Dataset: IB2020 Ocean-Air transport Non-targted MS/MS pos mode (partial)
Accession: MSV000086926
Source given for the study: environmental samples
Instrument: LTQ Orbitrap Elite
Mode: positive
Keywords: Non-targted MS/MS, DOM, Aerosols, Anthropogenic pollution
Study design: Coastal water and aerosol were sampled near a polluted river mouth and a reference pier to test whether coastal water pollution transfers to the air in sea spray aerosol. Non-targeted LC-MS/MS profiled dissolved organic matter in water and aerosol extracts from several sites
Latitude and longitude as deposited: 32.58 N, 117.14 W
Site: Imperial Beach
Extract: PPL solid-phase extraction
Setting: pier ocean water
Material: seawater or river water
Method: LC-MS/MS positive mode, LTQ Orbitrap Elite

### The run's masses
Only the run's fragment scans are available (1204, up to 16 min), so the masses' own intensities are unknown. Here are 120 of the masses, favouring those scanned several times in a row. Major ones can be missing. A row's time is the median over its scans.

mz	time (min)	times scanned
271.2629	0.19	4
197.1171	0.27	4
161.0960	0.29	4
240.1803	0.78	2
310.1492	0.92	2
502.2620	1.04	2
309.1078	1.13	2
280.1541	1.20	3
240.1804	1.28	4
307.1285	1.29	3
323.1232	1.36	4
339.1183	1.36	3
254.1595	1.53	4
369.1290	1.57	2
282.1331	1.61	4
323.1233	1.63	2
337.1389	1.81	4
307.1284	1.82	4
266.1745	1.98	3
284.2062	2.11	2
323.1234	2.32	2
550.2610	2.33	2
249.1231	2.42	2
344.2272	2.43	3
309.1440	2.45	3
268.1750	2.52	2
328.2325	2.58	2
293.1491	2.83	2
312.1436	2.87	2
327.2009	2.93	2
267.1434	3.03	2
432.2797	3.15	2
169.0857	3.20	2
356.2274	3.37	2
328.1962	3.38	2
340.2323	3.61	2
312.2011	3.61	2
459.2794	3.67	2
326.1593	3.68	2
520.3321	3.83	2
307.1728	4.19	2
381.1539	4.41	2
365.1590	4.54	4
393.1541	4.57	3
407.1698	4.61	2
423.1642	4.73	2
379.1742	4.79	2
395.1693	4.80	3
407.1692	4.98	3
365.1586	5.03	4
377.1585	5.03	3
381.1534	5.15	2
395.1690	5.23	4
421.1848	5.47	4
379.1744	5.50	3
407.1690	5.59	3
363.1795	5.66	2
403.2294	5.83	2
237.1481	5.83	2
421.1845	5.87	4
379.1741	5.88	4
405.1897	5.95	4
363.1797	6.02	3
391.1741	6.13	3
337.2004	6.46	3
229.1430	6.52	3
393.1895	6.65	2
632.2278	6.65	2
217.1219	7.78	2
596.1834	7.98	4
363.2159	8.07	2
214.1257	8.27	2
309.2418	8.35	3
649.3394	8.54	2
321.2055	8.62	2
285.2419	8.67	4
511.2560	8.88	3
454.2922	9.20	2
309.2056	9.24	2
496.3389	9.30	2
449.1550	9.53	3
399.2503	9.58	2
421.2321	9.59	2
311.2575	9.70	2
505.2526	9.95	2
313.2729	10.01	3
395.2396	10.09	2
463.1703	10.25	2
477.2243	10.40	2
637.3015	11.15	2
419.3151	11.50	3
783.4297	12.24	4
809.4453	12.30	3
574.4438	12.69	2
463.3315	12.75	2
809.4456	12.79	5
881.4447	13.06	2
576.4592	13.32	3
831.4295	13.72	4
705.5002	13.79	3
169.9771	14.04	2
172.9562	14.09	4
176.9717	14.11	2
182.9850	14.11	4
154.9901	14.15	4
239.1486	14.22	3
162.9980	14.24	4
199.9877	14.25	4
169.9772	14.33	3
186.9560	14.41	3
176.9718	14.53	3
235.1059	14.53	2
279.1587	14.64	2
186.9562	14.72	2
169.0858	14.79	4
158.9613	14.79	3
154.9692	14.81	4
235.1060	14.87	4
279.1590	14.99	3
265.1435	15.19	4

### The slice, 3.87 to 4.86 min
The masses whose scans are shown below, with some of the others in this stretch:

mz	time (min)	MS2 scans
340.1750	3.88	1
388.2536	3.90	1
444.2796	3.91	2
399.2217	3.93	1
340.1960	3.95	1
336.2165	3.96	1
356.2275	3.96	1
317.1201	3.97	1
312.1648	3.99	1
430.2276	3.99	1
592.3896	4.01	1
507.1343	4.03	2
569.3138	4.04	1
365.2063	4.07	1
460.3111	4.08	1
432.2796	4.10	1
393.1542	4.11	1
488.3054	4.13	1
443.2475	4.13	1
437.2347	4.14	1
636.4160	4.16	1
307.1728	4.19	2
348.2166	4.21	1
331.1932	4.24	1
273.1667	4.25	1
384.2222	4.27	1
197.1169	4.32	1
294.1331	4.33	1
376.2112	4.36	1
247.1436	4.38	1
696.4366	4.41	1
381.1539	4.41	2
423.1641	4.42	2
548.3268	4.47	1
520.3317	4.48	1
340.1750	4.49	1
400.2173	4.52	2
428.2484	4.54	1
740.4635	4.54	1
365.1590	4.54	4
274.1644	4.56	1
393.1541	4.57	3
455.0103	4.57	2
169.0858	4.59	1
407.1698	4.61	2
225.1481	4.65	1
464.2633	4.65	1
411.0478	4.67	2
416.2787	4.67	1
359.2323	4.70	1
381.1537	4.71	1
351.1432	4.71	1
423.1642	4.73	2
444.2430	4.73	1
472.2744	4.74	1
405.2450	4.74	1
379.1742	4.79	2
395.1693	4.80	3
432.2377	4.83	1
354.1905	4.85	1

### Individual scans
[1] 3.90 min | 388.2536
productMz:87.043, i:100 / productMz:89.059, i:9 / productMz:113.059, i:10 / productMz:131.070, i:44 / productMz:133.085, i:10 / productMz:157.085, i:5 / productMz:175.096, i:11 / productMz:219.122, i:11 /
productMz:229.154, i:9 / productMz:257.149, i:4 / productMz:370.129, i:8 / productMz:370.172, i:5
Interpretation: [M+NH4]+ of C16H34O9; a weak lead is Octaethylene glycol, OCCOCCOCCOCCOCCOCCOCCOCCO or something close to it. (p = 0.63). Class: Organooxygen compounds.
Peak formulas, by exact mass:
m/z 87.043 C4H7O2+
m/z 89.059 C4H9O2+
m/z 113.059 C6H9O2+
m/z 131.070 C6H11O3+
m/z 133.085 C6H13O3+
m/z 157.085 C8H13O3+
m/z 175.096 C8H15O4+
Chance of each structure for C16H34O9 [M+NH4]+:
Octaethylene glycol, OCCOCCOCCOCCOCCOCCOCCOCCO: 0.32
none of these: 0.68

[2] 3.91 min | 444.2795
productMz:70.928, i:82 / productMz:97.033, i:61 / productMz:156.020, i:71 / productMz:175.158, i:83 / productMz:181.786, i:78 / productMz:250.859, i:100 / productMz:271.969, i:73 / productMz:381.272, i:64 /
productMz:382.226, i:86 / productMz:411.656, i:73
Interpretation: Ion formula C19H42NO10+; adduct and structure open. A better scan would help confirm this.

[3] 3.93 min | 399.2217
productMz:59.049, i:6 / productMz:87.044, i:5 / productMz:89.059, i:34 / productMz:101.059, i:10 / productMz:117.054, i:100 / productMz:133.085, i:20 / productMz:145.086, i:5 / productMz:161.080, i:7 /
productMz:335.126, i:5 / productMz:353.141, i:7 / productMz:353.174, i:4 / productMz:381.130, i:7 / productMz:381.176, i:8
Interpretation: Ranked ion formulas (unconfirmed): C17H35O10+, score 0.51. Top candidate: [M+H]+ of C17H34O10. If C17H35O10+: peaks explained: 161.080 C7H13O4+, 145.086 C7H13O3+, 133.085 C6H13O3+, 117.054 C5H9O3+, 101.059 C5H9O2+, 89.059 C4H9O2+, 87.044 C4H7O2+, 59.049 C3H7O+.

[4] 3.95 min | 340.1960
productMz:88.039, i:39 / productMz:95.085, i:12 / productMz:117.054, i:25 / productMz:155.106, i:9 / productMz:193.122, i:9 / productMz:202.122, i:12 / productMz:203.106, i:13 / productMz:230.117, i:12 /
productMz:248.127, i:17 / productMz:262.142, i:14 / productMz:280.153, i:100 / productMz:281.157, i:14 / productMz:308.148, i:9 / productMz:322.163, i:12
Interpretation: Best ion formula, uncertain: C14H30NO8+. A better scan would help confirm this.

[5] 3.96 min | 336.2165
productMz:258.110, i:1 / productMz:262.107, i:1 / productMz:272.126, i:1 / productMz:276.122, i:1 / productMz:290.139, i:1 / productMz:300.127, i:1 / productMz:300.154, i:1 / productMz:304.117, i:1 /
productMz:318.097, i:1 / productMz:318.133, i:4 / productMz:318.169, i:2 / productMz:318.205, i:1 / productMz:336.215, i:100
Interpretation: Likely calcium adduct ion: CaC13H34N3O4+. (p = 0.58)

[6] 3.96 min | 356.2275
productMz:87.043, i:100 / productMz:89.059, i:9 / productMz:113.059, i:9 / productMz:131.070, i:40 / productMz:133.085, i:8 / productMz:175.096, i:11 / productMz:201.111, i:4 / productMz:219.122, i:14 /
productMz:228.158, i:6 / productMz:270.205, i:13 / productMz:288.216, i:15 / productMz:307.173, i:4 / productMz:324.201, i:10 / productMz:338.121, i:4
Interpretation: Likely formula C15H30O8 ([M+NH4]+, ion C15H34NO8+). (p = 0.78).
Peak formulas, by exact mass:
m/z 87.043 C4H7O2+
m/z 89.059 C4H9O2+
m/z 113.059 C6H9O2+
m/z 131.070 C6H11O3+
m/z 133.085 C6H13O3+
m/z 175.096 C8H15O4+
m/z 228.158 C12H22NO3+
m/z 307.173 C14H27O7+
m/z 324.201 C14H30NO7+

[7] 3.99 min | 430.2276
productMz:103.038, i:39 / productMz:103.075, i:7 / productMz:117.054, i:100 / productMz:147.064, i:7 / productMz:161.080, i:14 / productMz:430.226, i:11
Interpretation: [M+NH4]+ of C17H32O11, probably COC(=O)COCCOCCOCCOCCOCCOCCOCC(=O)O. (p = 0.74). Class: Carboxylic acids and derivatives.
Peak formulas, by exact mass:
m/z 103.038 C4H7O3+
m/z 103.075 C5H11O2+
m/z 117.054 C5H9O3+ from *CCOCC(=O)OC
m/z 147.064 C6H11O4+
m/z 161.080 C7H13O4+ from *CCOCCOCC(=O)OC
m/z 430.226 C17H36NO11+ precursor
Chance of each structure for C17H32O11 [M+NH4]+:
COC(=O)COCCOCCOCCOCCOCCOCCOCC(=O)O: 0.74
none of these: 0.26

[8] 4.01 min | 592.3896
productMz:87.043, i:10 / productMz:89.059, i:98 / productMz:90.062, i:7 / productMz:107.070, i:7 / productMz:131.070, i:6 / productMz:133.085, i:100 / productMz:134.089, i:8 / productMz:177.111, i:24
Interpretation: Likely formula C26H54O13 ([M+NH4]+, ion C26H58NO13+). (p = 0.76).
Peak formulas, by exact mass:
m/z 87.043 C4H7O2+
m/z 89.059 C4H9O2+
m/z 107.070 C4H11O3+
m/z 131.070 C6H11O3+
m/z 133.085 C6H13O3+
m/z 177.111 C8H17O4+
Chance of each structure for C26H54O13 [M+NH4]+:
CCOCCOCCOCCOCCOCCOCCOCCOCCOCCOCCOCCOCCO: 0.43
OCCOCCOCCOCCOCCOCCCCOCCOCCOCCOCCOCCOCCO: 0.05
none of these: 0.52

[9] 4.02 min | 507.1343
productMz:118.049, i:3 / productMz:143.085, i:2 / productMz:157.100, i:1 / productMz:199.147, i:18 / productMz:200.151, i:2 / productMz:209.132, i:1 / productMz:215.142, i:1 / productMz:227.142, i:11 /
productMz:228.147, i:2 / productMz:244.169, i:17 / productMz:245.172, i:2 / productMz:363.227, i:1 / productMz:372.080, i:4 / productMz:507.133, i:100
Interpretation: Small ions: 157.100 C12H13+, 143.085 C11H11+, 118.049 C4H8NO3+.

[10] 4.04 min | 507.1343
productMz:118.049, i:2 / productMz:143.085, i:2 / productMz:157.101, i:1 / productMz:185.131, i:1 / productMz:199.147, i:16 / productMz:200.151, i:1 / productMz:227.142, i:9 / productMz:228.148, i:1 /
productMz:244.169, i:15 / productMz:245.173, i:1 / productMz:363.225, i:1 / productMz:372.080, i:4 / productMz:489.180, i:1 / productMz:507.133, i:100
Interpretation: Ranked ion formulas (unconfirmed): C17H29N2NaO12P+, score 0.08. Small ions: 157.101 C12H13+, 143.085 C11H11+, 118.049 C4H8NO3+.

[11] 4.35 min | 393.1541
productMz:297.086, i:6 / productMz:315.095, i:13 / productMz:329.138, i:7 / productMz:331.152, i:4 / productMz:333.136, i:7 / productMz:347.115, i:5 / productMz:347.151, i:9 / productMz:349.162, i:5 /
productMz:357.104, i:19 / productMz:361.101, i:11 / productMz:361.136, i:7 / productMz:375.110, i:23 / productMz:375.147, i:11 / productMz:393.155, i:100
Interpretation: Neutral losses: CO2 to 349.162, CH2O2 + H2O to 329.138.

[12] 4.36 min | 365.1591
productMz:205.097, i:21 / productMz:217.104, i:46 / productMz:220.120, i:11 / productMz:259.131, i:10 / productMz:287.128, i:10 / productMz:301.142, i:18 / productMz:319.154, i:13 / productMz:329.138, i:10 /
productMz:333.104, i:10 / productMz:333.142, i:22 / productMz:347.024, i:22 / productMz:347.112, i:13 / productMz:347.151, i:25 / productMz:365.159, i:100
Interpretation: Likely formula C19H24O7 ([M+H]+, ion C19H25O7+).

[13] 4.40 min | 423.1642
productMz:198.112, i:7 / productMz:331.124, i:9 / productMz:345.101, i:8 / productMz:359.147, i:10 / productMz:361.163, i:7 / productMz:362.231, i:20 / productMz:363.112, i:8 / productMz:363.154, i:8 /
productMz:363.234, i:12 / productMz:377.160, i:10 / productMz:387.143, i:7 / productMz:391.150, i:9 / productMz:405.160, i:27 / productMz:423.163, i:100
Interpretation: Best ion formula, uncertain: C21H27O9+.

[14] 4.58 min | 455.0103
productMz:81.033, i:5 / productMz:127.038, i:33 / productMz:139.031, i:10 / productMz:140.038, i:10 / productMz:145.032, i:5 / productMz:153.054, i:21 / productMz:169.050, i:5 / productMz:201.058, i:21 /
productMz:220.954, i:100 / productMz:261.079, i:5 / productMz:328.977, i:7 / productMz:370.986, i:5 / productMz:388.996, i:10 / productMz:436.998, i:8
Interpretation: Small ions: 169.050 C9H5N4+, 153.054 C8H9O3+, 127.038 C6H7O3+, 81.033 C5H5O+.

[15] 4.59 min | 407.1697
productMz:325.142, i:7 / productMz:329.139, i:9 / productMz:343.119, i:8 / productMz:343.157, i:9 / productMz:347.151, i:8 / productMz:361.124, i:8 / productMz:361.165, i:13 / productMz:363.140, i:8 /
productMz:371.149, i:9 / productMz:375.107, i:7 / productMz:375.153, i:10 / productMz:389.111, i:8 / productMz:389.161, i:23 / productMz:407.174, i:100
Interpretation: No confident match or formula.

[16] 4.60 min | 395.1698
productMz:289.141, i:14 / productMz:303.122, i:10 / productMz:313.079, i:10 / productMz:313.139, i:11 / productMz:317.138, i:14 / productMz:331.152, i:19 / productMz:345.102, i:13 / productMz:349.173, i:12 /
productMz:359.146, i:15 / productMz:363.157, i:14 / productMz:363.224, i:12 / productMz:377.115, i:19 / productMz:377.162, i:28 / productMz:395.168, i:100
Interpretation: Likely formula C20H26O8 ([M+H]+, ion C20H27O8+).

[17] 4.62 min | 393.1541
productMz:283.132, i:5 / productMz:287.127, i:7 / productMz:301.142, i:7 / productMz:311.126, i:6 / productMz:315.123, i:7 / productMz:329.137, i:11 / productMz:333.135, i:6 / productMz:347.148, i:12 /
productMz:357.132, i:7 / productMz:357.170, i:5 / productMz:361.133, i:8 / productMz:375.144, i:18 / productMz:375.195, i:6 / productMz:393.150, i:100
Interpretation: Likely formula C20H24O8 ([M+H]+, ion C20H25O8+). (p = 0.85).
Peak formulas, by exact mass:
m/z 283.132 C18H19O3+
m/z 287.127 C17H19O4+
m/z 301.142 C18H21O4+
m/z 311.126 C19H19O4+
m/z 329.137 C19H21O5+
m/z 347.148 C19H23O6+
m/z 357.132 C20H21O6+
m/z 393.150 C20H25O8+ precursor

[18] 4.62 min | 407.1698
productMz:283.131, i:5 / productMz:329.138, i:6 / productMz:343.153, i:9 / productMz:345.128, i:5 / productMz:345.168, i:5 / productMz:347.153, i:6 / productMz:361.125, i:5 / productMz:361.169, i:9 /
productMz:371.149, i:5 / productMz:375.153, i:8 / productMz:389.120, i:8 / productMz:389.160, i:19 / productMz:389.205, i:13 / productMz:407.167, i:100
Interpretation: Best ion formula, uncertain: C21H27O8+. A better scan would help confirm this.

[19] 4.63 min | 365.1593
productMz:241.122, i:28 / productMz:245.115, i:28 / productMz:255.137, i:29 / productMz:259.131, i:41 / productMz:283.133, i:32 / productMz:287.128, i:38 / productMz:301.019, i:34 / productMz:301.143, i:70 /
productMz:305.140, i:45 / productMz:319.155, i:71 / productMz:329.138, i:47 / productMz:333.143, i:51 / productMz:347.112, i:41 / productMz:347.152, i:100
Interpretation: Neutral losses: CH2O2 + H2O to 301.143.

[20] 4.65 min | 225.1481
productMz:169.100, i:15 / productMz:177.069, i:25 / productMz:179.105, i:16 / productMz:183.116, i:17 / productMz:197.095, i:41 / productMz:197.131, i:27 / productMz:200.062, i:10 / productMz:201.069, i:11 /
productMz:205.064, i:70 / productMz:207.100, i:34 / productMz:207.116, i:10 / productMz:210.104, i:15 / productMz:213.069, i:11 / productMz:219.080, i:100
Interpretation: Ion formula C13H21O3+; adduct and structure open. A better scan would help confirm this.

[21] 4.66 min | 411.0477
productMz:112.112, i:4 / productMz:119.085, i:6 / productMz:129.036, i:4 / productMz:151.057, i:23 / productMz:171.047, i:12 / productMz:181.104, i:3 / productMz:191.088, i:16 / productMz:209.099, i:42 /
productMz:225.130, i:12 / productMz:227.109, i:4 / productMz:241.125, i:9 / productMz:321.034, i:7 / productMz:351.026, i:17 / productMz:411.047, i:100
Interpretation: Ranked ion formulas (unconfirmed): C16H20BrN4O2S+, score 0.31. Neutral losses: C2H4O2 to 351.026. Small ions: 119.085 C9H11+, 112.112 C7H14N+.

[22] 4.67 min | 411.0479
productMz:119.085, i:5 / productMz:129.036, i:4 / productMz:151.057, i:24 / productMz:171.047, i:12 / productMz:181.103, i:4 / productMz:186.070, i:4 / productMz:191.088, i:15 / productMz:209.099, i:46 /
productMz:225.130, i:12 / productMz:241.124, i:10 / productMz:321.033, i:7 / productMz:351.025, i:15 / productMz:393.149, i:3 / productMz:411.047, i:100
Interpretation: Ranked ion formulas (unconfirmed): C16H20BrN4O2S+, score 0.28. Neutral losses: C2H4O2 to 351.025. Small ions: 119.085 C9H11+.

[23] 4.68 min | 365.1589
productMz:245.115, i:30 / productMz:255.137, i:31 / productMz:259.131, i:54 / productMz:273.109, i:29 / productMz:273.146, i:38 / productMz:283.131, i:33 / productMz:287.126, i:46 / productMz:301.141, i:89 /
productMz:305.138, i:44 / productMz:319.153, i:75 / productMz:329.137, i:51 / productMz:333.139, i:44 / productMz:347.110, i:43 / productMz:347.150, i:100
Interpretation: Ranked ion formulas (unconfirmed): C20H21N4O3+, score 0.12. Neutral losses: 2 H2O to 329.137, CH2O2 to 319.153, CH2O2 + H2O to 301.141.

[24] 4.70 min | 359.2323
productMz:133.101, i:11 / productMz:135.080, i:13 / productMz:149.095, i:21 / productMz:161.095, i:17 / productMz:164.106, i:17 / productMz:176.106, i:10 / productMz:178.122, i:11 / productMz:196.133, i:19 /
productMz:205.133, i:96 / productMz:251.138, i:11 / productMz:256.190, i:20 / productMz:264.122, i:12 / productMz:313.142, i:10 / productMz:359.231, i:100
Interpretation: Ion formula C21H31N2O3+; adduct and structure open. A better scan would help confirm this. (p = 0.92).
Peak formulas, by exact mass:
m/z 133.101 C10H13+
m/z 135.080 C9H11O+
m/z 149.095 C10H13O+
m/z 161.095 C11H13O+
m/z 164.106 C10H14NO+
m/z 176.106 C11H14NO+
m/z 178.122 C11H16NO+
m/z 196.133 C11H18NO2+
m/z 205.133 C12H17N2O+
m/z 251.138 C13H19N2O3+
m/z 256.190 C14H26NO3+
m/z 359.231 C21H31N2O3+ precursor

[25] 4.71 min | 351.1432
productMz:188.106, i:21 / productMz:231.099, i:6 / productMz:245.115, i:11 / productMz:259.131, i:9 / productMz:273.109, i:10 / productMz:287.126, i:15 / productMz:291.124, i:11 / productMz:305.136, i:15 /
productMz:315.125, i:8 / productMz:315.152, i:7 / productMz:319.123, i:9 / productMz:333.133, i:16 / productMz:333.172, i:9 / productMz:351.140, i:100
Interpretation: Ion formula C18H23O7+; adduct and structure open.

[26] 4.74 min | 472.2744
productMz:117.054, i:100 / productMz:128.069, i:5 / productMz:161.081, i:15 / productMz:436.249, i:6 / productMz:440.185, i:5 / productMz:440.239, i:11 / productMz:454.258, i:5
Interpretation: Best ion formula, uncertain: C20H42NO11+. (p = 0.52).
Peak formulas, by exact mass:
m/z 117.054 C5H9O3+
m/z 161.081 C7H13O4+
Chance of each structure for C20H38O11 [M+NH4]+:
CCOC(=O)CCOCCOCCOCCOCCOCCOCCOCC(=O)OC: 0.18
CCOC(=O)CCOCCOCCOCCOCCOCCOCCOCCC(=O)O: 0.03
none of these: 0.79

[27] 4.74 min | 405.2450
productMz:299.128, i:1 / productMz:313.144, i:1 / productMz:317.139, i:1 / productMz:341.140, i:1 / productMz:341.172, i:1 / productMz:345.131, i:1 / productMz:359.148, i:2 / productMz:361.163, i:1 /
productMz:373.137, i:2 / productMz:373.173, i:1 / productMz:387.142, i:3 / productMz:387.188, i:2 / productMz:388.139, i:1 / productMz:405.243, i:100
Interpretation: Ion formula C18H38NaO8+; adduct and structure open. Another ion of the same compound would help confirm this.

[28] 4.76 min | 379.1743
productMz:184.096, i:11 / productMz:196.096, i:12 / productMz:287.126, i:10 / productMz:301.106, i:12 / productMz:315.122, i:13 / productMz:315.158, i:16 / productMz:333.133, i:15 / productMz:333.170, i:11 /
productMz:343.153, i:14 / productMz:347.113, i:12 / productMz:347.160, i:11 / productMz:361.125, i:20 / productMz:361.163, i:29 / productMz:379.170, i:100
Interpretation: Neutral losses: H2O to 361.163, 2 H2O to 343.153, CH2O2 + H2O to 315.158.

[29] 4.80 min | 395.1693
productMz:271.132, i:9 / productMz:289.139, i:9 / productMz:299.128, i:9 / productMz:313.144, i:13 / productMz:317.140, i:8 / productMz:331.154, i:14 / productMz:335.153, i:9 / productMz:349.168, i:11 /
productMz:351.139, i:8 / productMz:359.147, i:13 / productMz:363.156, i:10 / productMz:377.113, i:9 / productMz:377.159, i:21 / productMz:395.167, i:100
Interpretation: Likely formula C20H26O8 ([M+H]+, ion C20H27O8+).

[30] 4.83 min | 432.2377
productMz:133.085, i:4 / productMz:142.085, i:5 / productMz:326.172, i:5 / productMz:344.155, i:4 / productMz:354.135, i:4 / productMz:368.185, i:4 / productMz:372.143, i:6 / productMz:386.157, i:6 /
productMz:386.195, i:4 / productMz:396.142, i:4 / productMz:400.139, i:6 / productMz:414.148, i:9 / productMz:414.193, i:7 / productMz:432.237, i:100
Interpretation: Neutral losses: C2H6O to 386.195.

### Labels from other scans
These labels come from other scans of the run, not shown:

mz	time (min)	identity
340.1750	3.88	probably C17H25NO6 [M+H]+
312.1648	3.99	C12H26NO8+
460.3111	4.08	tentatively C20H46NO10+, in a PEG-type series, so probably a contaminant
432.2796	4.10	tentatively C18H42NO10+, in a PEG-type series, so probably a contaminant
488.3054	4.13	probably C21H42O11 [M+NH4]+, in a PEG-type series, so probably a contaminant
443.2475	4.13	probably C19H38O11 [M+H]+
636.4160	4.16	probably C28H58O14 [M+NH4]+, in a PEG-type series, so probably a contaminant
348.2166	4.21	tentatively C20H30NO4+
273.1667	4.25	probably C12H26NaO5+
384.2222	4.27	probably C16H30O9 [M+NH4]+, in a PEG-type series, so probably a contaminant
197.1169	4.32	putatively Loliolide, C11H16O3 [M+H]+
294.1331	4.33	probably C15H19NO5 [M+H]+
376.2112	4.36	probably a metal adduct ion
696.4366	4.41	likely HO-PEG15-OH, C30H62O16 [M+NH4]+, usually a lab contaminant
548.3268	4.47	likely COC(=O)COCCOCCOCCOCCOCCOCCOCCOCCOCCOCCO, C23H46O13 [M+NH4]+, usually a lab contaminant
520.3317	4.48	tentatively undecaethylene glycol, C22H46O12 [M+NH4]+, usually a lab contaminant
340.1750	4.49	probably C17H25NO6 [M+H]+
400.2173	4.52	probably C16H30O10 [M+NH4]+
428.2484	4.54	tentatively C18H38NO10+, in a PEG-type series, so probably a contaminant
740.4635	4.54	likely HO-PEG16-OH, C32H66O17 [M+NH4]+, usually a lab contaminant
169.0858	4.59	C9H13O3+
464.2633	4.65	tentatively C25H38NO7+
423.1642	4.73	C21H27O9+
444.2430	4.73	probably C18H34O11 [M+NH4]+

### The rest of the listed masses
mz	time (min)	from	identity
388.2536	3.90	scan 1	tentatively Octaethylene glycol or an isomer, C16H34O9 [M+NH4]+, usually a lab contaminant
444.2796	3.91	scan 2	probably C19H42NO10+, in a PEG-type series, so probably a contaminant
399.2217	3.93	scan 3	unlabelled
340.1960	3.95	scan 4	tentatively C14H30NO8+, in a PEG-type series, so probably a contaminant
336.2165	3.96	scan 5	probably a calcium adduct ion
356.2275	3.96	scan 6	probably C15H30O8 [M+NH4]+, in a PEG-type series, so probably a contaminant
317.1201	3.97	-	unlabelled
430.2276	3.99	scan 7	likely COC(=O)COCCOCCOCCOCCOCCOCCOCC(=O)O, C17H32O11 [M+NH4]+, usually a lab contaminant
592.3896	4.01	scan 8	probably C26H54O13 [M+NH4]+, in a PEG-type series, so probably a contaminant
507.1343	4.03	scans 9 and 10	unlabelled
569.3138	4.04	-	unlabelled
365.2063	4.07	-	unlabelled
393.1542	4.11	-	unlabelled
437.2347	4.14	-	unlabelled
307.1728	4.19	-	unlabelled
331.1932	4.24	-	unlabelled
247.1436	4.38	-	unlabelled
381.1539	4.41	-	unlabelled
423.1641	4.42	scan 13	tentatively C21H27O9+
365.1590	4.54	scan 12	probably C19H24O7 [M+H]+
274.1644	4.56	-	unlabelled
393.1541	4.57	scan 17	probably C20H24O8 [M+H]+
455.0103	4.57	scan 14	unlabelled
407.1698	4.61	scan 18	tentatively C21H27O8+
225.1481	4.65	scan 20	probably C13H21O3+
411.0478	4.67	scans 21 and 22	unlabelled
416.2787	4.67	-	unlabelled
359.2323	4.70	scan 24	probably C21H31N2O3+
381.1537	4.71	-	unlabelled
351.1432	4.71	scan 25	probably C18H23O7+
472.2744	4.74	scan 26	tentatively C20H42NO11+, in a PEG-type series, so probably a contaminant
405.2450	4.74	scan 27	probably C18H38NaO8+
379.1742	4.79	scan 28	unlabelled
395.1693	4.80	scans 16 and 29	probably C20H26O8 [M+H]+
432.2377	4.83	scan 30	unlabelled
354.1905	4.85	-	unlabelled